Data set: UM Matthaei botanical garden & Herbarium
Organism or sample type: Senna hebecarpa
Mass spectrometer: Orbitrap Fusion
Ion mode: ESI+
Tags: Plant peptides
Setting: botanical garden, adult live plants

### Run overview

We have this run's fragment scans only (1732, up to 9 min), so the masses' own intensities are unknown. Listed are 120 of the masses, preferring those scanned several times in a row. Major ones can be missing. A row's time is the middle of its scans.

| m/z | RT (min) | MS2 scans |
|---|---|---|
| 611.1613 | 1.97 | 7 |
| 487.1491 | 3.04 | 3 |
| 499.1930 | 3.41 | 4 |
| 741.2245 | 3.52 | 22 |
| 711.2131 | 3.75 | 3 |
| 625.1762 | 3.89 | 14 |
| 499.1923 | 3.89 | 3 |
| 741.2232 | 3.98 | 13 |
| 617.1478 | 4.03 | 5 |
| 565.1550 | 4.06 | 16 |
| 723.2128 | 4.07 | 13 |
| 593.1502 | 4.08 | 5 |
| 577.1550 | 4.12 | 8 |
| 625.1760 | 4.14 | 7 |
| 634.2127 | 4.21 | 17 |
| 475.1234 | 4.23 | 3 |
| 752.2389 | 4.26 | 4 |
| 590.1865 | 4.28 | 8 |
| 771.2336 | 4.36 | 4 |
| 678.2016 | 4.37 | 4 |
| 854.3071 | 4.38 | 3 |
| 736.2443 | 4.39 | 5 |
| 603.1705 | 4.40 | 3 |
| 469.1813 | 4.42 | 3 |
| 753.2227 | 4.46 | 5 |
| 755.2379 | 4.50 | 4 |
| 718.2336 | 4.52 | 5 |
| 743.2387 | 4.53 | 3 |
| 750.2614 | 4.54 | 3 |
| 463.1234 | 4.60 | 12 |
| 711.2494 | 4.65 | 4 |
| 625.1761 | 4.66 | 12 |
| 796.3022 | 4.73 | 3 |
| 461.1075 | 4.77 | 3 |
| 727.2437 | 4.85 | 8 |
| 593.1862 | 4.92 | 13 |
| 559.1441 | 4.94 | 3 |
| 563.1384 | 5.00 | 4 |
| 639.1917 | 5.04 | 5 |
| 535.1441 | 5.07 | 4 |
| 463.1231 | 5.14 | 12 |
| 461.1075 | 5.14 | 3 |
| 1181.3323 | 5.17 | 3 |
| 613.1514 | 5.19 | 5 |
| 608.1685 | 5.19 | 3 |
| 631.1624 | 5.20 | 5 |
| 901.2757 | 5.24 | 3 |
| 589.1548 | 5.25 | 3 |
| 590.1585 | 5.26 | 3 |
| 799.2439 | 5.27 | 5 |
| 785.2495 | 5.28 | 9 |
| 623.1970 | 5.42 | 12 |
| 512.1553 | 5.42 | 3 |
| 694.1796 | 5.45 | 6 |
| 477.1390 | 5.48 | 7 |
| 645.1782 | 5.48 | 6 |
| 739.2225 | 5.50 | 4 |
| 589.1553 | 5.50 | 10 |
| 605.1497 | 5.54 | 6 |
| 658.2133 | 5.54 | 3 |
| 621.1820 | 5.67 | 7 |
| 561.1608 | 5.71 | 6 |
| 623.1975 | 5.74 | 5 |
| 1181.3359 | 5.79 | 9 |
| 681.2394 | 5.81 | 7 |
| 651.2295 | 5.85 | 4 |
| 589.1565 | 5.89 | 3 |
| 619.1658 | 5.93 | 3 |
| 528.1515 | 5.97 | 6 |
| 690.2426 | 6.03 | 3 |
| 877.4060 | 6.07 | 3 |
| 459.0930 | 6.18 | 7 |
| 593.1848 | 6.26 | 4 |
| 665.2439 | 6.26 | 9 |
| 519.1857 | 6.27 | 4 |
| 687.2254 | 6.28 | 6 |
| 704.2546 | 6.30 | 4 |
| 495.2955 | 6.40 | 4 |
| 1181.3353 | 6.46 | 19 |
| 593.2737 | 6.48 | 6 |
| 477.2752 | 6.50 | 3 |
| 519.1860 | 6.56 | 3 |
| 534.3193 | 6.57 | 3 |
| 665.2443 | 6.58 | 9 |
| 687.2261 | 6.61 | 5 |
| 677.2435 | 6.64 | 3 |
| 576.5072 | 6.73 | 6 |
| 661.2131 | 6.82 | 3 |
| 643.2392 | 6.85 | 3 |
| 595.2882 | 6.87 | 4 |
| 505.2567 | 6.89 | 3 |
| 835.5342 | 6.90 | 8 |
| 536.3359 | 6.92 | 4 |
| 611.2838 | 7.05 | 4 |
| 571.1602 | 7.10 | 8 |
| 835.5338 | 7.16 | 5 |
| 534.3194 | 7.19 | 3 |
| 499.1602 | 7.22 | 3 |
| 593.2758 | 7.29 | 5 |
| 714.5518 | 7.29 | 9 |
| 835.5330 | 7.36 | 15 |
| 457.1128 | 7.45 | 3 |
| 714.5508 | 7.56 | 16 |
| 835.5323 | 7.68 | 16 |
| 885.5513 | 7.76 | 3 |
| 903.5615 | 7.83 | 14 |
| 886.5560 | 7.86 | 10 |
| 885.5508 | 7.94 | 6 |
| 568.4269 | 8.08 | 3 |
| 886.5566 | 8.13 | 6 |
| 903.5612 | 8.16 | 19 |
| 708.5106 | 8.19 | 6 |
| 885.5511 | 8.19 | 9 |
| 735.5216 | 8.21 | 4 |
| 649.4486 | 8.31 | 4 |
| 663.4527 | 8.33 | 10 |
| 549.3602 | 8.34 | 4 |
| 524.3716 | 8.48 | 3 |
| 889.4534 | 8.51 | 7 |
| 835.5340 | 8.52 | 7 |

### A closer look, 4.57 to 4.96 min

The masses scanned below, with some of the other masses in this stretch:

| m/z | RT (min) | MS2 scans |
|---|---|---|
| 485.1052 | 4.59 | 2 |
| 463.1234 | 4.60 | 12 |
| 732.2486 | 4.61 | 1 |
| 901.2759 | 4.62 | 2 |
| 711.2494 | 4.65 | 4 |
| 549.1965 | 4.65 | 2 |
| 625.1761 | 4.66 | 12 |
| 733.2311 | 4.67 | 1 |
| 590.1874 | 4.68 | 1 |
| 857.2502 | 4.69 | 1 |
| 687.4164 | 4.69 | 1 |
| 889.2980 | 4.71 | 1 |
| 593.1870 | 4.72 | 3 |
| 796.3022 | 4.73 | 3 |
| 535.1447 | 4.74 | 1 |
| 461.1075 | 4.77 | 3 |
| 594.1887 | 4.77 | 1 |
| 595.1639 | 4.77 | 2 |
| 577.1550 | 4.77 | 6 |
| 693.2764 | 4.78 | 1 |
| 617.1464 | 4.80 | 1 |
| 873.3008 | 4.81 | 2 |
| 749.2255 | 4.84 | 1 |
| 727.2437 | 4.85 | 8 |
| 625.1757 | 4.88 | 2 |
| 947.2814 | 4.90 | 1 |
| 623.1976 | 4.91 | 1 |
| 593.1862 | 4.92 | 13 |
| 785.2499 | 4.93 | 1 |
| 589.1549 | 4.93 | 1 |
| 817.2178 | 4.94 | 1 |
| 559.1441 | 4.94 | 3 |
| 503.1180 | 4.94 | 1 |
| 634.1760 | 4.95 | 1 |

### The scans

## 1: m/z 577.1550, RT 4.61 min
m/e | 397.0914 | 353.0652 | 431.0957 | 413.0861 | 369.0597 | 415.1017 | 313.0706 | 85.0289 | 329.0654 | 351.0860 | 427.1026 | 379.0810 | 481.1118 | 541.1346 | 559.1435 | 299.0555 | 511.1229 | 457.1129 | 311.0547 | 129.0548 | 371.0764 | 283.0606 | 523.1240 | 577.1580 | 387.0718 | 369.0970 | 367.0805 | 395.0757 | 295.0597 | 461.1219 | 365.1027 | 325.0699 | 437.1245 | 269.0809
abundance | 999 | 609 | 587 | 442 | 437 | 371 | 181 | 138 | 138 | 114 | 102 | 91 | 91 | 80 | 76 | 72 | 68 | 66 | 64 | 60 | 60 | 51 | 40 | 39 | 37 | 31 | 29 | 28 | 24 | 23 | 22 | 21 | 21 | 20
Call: Ion formula C27H29O14+; adduct and structure open. Class: Flavonoids.
Peaks: 85.0289 C4H5O2+ | 129.0548 C6H9O3+ | 283.0606 C16H11O5+ | 299.0555 C16H11O6+ | 311.0547 C17H11O6+ | 313.0706 C17H13O6+ | 329.0654 C17H13O7+ | 351.0860 C20H15O6+ | 353.0652 C19H13O7+ | 369.0597 C19H13O8+ | 371.0764 C19H15O8+ | 379.0810 C21H15O7+ | 397.0914 C21H17O8+ | 413.0861 C21H17O9+ | 415.1017 C21H19O9+ | 427.1026 C22H19O9+ | 431.0957 C21H19O10+ | 457.1129 C23H21O10+ | 481.1118 C25H21O10+ | 511.1229 C26H23O11+ | 523.1240 C27H23O11+ (3 H2O lost) | 541.1346 C27H25O12+ (2 H2O lost) | 559.1435 C27H27O13+ (H2O lost) | 577.1580 precursor

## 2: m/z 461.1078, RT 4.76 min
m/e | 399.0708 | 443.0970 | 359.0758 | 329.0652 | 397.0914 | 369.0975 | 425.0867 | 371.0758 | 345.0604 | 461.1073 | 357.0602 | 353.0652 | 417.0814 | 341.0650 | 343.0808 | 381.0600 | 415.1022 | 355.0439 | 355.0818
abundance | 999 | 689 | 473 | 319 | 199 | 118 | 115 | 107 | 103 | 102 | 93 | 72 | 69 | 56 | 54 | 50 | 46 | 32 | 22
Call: Ion formula C22H21O11+; adduct and structure open. Class: Flavonoids. May be an in-source fragment.
Peaks: 329.0652 C17H13O7+ | 341.0650 C18H13O7+ | 343.0808 C18H15O7+ | 345.0604 C17H13O8+ | 353.0652 C19H13O7+ | 357.0602 C18H13O8+ | 359.0758 C18H15O8+ | 369.0975 C20H17O7+ (C2H4O4 lost) | 371.0758 C19H15O8+ (C3H6O3 lost) | 381.0600 C20H13O8+ | 397.0914 C21H17O8+ (CH2O2 + H2O lost) | 399.0708 C20H15O9+ (C2H6O2 lost) | 415.1022 C21H19O9+ (CH2O2 lost) | 417.0814 C20H17O10+ (C2H4O lost) | 425.0867 C22H17O9+ (2 H2O lost) | 443.0970 C22H19O10+ (H2O lost) | 461.1073 precursor

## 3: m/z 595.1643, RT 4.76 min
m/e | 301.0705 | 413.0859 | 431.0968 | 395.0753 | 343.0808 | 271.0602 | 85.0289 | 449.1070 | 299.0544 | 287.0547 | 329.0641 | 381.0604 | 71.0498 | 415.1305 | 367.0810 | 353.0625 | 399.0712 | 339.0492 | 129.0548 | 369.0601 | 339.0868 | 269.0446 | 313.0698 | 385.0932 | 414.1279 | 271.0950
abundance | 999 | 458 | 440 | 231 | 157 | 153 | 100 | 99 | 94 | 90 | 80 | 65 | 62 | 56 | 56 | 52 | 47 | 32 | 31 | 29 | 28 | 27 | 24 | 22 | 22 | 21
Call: Ion formula C27H31O15+; adduct and structure open. Class: Flavonoids.
Peaks: 71.0498 C4H7O+ | 85.0289 C4H5O2+ | 271.0602 C15H11O5+ | 287.0547 C15H11O6+ | 299.0544 C16H11O6+ | 301.0705 C16H13O6+ | 343.0808 C18H15O7+ | 367.0810 C20H15O7+ | 399.0712 C20H15O9+ | 413.0859 C21H17O9+ | 431.0968 C21H19O10+ | 449.1070 C21H21O11+

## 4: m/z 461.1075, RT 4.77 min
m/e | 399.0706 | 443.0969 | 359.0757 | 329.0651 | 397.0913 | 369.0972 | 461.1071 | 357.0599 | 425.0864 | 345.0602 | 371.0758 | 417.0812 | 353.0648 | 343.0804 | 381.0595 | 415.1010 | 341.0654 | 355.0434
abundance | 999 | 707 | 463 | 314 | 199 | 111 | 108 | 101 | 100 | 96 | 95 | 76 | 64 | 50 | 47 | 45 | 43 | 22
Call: Ion formula C22H21O11+; adduct and structure open. Class: Flavonoids. May be an in-source fragment.
Peaks: 329.0651 C17H13O7+ | 341.0654 C18H13O7+ | 343.0804 C18H15O7+ | 345.0602 C17H13O8+ | 353.0648 C19H13O7+ | 357.0599 C18H13O8+ | 359.0757 C18H15O8+ | 369.0972 C20H17O7+ (C2H4O4 lost) | 371.0758 C19H15O8+ (C3H6O3 lost) | 381.0595 C20H13O8+ | 397.0913 C21H17O8+ (CH2O2 + H2O lost) | 399.0706 C20H15O9+ (C2H6O2 lost) | 415.1010 C21H19O9+ (CH2O2 lost) | 417.0812 C20H17O10+ (C2H4O lost) | 425.0864 C22H17O9+ (2 H2O lost) | 443.0969 C22H19O10+ (H2O lost) | 461.1071 precursor

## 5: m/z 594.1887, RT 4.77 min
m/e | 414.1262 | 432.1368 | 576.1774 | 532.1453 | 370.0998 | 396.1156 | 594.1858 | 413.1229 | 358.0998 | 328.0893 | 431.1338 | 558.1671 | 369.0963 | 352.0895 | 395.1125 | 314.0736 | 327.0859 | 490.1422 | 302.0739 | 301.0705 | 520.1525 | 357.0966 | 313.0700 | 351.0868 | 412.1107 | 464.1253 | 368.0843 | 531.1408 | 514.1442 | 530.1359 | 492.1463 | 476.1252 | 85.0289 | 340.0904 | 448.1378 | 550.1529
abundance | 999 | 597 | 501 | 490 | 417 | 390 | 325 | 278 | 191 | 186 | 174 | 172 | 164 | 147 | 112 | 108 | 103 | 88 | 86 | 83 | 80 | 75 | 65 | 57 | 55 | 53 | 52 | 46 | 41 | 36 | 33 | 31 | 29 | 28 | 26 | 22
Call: Ion formula C28H33O14+; adduct and structure open. The selected precursor is its M+1 isotope peak.

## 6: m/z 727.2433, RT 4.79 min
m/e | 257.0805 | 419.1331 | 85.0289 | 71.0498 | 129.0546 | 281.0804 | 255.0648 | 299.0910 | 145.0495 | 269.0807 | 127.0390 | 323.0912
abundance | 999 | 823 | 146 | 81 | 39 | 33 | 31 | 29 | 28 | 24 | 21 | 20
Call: Likely formula C33H42O18 ([M+H]+, ion C33H43O18+).
Peaks: 71.0498 C4H7O+ | 85.0289 C4H5O2+ | 257.0805 C15H13O4+ | 419.1331 C21H23O9+

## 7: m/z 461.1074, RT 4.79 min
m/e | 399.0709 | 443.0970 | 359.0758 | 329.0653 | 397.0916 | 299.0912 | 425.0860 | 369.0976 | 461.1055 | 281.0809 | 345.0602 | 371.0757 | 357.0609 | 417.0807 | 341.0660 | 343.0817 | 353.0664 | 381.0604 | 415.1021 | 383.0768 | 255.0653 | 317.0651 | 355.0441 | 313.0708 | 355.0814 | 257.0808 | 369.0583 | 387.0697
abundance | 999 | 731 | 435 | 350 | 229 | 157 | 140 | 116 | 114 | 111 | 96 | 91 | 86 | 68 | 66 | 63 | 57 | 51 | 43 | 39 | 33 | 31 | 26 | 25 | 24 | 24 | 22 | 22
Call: Ion formula C22H21O11+; adduct and structure open. Class: Flavonoids. May be an in-source fragment.
Peaks: 281.0809 C17H13O4+ | 299.0912 C17H15O5+ | 329.0653 C17H13O7+ | 341.0660 C18H13O7+ | 343.0817 C18H15O7+ | 345.0602 C17H13O8+ | 353.0664 C19H13O7+ | 357.0609 C18H13O8+ | 359.0758 C18H15O8+ | 369.0976 C20H17O7+ (C2H4O4 lost) | 371.0757 C19H15O8+ (C3H6O3 lost) | 381.0604 C20H13O8+ | 397.0916 C21H17O8+ (CH2O2 + H2O lost) | 399.0709 C20H15O9+ (C2H6O2 lost) | 415.1021 C21H19O9+ (CH2O2 lost) | 417.0807 C20H17O10+ (C2H4O lost) | 425.0860 C22H17O9+ (2 H2O lost) | 443.0970 C22H19O10+ (H2O lost) | 461.1055 precursor

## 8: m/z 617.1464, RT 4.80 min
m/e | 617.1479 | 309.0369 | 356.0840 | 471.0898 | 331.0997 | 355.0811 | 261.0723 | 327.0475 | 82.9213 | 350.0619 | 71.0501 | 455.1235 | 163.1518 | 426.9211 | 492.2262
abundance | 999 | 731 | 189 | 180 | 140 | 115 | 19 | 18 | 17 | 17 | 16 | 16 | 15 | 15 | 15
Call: Likely formula C27H30O15 ([M+Na]+, ion C27H30NaO15+).
Peaks: 309.0369 C15H10NaO6+ | 331.0997 C12H20NaO9+ | 355.0811 C19H15O7+ | 471.0898 C21H20NaO11+ | 617.1479 precursor
Structure candidates for C27H30O15 [M+Na]+, most likely first: Kaempferol-7-O-neohesperidoside, CC1OC(OC2C(Oc3cc(O)c4c(=O)c(O)c(-c5ccc(O)cc5)oc4c3)OC(CO)C(O)C2O)C(O)C(O)C1O, p=0.10 | none of these, p=0.90

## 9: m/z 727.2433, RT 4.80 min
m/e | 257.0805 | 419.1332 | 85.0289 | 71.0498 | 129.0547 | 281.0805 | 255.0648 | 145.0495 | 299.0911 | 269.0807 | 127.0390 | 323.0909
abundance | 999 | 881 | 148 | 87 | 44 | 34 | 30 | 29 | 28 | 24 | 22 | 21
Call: Likely formula C33H42O18 ([M+H]+, ion C33H43O18+).
Peaks: 71.0498 C4H7O+ | 85.0289 C4H5O2+ | 129.0547 C6H9O3+ | 257.0805 C15H13O4+ | 419.1332 C21H23O9+

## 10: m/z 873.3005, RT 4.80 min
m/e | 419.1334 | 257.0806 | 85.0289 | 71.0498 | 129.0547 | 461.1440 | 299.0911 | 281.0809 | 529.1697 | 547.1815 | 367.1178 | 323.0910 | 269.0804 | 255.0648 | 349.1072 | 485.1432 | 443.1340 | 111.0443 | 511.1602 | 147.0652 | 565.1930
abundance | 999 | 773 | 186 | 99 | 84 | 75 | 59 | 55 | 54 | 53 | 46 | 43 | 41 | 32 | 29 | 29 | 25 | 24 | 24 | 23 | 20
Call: Likely formula C39H52O22 ([M+H]+, ion C39H53O22+). Class: Flavonoids.
Peaks: 71.0498 C4H7O+ | 85.0289 C4H5O2+ | 129.0547 C6H9O3+ | 257.0806 C15H13O4+ | 269.0804 C16H13O4+ | 281.0809 C17H13O4+ | 299.0911 C17H15O5+ | 323.0910 C19H15O5+ | 367.1178 C21H19O6+ | 419.1334 C21H23O9+ | 461.1440 C23H25O10+ | 529.1697 C27H29O11+ | 547.1815 C27H31O12+

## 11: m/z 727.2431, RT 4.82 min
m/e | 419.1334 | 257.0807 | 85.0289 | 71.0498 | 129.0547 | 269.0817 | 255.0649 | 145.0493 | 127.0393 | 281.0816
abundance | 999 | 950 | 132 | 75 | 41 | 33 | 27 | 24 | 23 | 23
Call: Likely formula C33H42O18 ([M+H]+, ion C33H43O18+).
Peaks: 71.0498 C4H7O+ | 85.0289 C4H5O2+ | 129.0547 C6H9O3+ | 257.0807 C15H13O4+ | 419.1334 C21H23O9+

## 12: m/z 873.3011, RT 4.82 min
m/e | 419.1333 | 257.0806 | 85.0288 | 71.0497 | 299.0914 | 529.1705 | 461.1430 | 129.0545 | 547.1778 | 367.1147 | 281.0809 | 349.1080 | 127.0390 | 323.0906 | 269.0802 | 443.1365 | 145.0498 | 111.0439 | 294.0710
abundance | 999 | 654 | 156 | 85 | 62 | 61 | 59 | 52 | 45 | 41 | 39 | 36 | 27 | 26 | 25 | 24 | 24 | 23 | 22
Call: Likely formula C39H52O22 ([M+H]+, ion C39H53O22+). Class: Flavonoids.
Peaks: 71.0497 C4H7O+ | 85.0288 C4H5O2+ | 129.0545 C6H9O3+ | 257.0806 C15H13O4+ | 299.0914 C17H15O5+ | 419.1333 C21H23O9+ | 461.1430 C23H25O10+ | 529.1705 C27H29O11+

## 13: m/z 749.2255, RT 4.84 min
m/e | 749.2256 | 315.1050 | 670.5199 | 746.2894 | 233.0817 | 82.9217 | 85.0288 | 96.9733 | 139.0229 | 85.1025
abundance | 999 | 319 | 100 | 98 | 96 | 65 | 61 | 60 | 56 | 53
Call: Appears at about the same time as scan 6, and the two masses fit one molecule, C33H42O18, as [M+H]+ there and [M+Na]+ here. So this ion is probably C33H42NaO18+.
Peaks: 85.0288 C4H5O2+ | 139.0229 C3H7O6+ | 233.0817 C13H13O4+ | 315.1050 C12H20NaO8+ | 749.2256 precursor

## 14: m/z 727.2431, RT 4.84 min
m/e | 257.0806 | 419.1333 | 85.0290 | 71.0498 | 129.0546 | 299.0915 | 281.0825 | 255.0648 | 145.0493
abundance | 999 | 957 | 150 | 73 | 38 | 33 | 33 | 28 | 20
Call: Likely formula C33H42O18 ([M+H]+, ion C33H43O18+).
Peaks: 71.0498 C4H7O+ | 85.0290 C4H5O2+ | 257.0806 C15H13O4+ | 419.1333 C21H23O9+

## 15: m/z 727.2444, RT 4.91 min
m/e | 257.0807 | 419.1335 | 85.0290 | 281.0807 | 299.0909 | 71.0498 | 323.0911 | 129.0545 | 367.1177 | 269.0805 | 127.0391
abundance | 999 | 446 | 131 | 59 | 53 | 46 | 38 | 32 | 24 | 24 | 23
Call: Likely formula C33H42O18 ([M+H]+, ion C33H43O18+).
Peaks: 71.0498 C4H7O+ | 85.0290 C4H5O2+ | 257.0807 C15H13O4+ | 281.0807 C17H13O4+ | 299.0909 C17H15O5+ | 419.1335 C21H23O9+

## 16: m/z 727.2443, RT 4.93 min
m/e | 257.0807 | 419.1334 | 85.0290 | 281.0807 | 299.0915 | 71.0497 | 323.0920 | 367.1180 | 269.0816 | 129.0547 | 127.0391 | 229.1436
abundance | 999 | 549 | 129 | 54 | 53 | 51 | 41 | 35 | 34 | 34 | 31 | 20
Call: Likely formula C33H42O18 ([M+H]+, ion C33H43O18+).
Peaks: 71.0497 C4H7O+ | 85.0290 C4H5O2+ | 257.0807 C15H13O4+ | 281.0807 C17H13O4+ | 299.0915 C17H15O5+ | 323.0920 C19H15O5+ | 419.1334 C21H23O9+

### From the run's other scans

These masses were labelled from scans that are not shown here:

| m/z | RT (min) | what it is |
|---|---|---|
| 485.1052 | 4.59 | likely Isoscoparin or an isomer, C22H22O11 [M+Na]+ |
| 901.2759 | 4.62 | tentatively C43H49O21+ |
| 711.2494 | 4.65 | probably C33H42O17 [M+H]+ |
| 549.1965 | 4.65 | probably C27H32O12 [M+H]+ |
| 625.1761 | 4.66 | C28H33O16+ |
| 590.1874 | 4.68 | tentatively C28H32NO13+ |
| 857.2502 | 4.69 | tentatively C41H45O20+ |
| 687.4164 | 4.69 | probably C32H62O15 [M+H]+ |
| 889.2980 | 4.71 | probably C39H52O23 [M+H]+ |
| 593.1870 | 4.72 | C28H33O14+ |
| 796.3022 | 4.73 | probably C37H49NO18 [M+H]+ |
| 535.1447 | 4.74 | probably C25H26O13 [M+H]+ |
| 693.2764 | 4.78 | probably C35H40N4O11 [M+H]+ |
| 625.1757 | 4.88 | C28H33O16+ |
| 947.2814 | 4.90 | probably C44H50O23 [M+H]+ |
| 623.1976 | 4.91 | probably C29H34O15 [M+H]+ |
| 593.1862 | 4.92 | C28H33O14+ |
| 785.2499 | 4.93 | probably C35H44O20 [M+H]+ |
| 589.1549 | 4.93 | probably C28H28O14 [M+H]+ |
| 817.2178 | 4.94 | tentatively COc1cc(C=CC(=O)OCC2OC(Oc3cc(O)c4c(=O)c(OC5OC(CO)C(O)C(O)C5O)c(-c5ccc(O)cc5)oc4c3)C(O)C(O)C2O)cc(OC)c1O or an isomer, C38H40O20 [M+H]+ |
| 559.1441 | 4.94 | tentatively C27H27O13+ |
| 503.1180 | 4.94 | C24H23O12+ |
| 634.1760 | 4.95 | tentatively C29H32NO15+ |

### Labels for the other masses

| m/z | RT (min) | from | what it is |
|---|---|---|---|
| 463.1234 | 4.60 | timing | probably [M+H]+ of the molecule that gives 485.1052 (likely Isoscoparin or an isomer) |
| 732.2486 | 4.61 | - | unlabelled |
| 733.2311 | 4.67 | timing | probably [M+Na]+ of the molecule that gives 711.2494 (C33H42O17) |
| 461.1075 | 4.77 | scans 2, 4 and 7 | C22H21O11+ |
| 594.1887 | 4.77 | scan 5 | perhaps an isotope peak of C28H33O14+ |
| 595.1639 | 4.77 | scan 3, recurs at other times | C27H31O15+ (perhaps background, or a peak's tail) |
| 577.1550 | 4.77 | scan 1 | C27H29O14+ |
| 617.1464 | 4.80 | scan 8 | probably C27H30O15 [M+Na]+ |
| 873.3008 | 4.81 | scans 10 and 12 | probably C39H52O22 [M+H]+ |
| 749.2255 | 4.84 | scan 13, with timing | probably [M+Na]+ of the molecule that gives 727.2437 (C33H42O18) |
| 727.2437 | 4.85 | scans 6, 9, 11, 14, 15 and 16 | probably C33H42O18 [M+H]+ |

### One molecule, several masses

- At 4.59 min, 2 masses probably come from one molecule, likely Isoscoparin or an isomer (C22H22O11): 485.1052 [M+Na]+ and 463.1234 [M+H]+.
- At 4.65 min, 2 masses probably come from one molecule, C33H42O17: 711.2494 [M+H]+ and 733.2311 [M+Na]+.
- At 4.85 min, 2 masses probably come from one molecule, C33H42O18: 727.2437 [M+H]+ and 749.2255 [M+Na]+.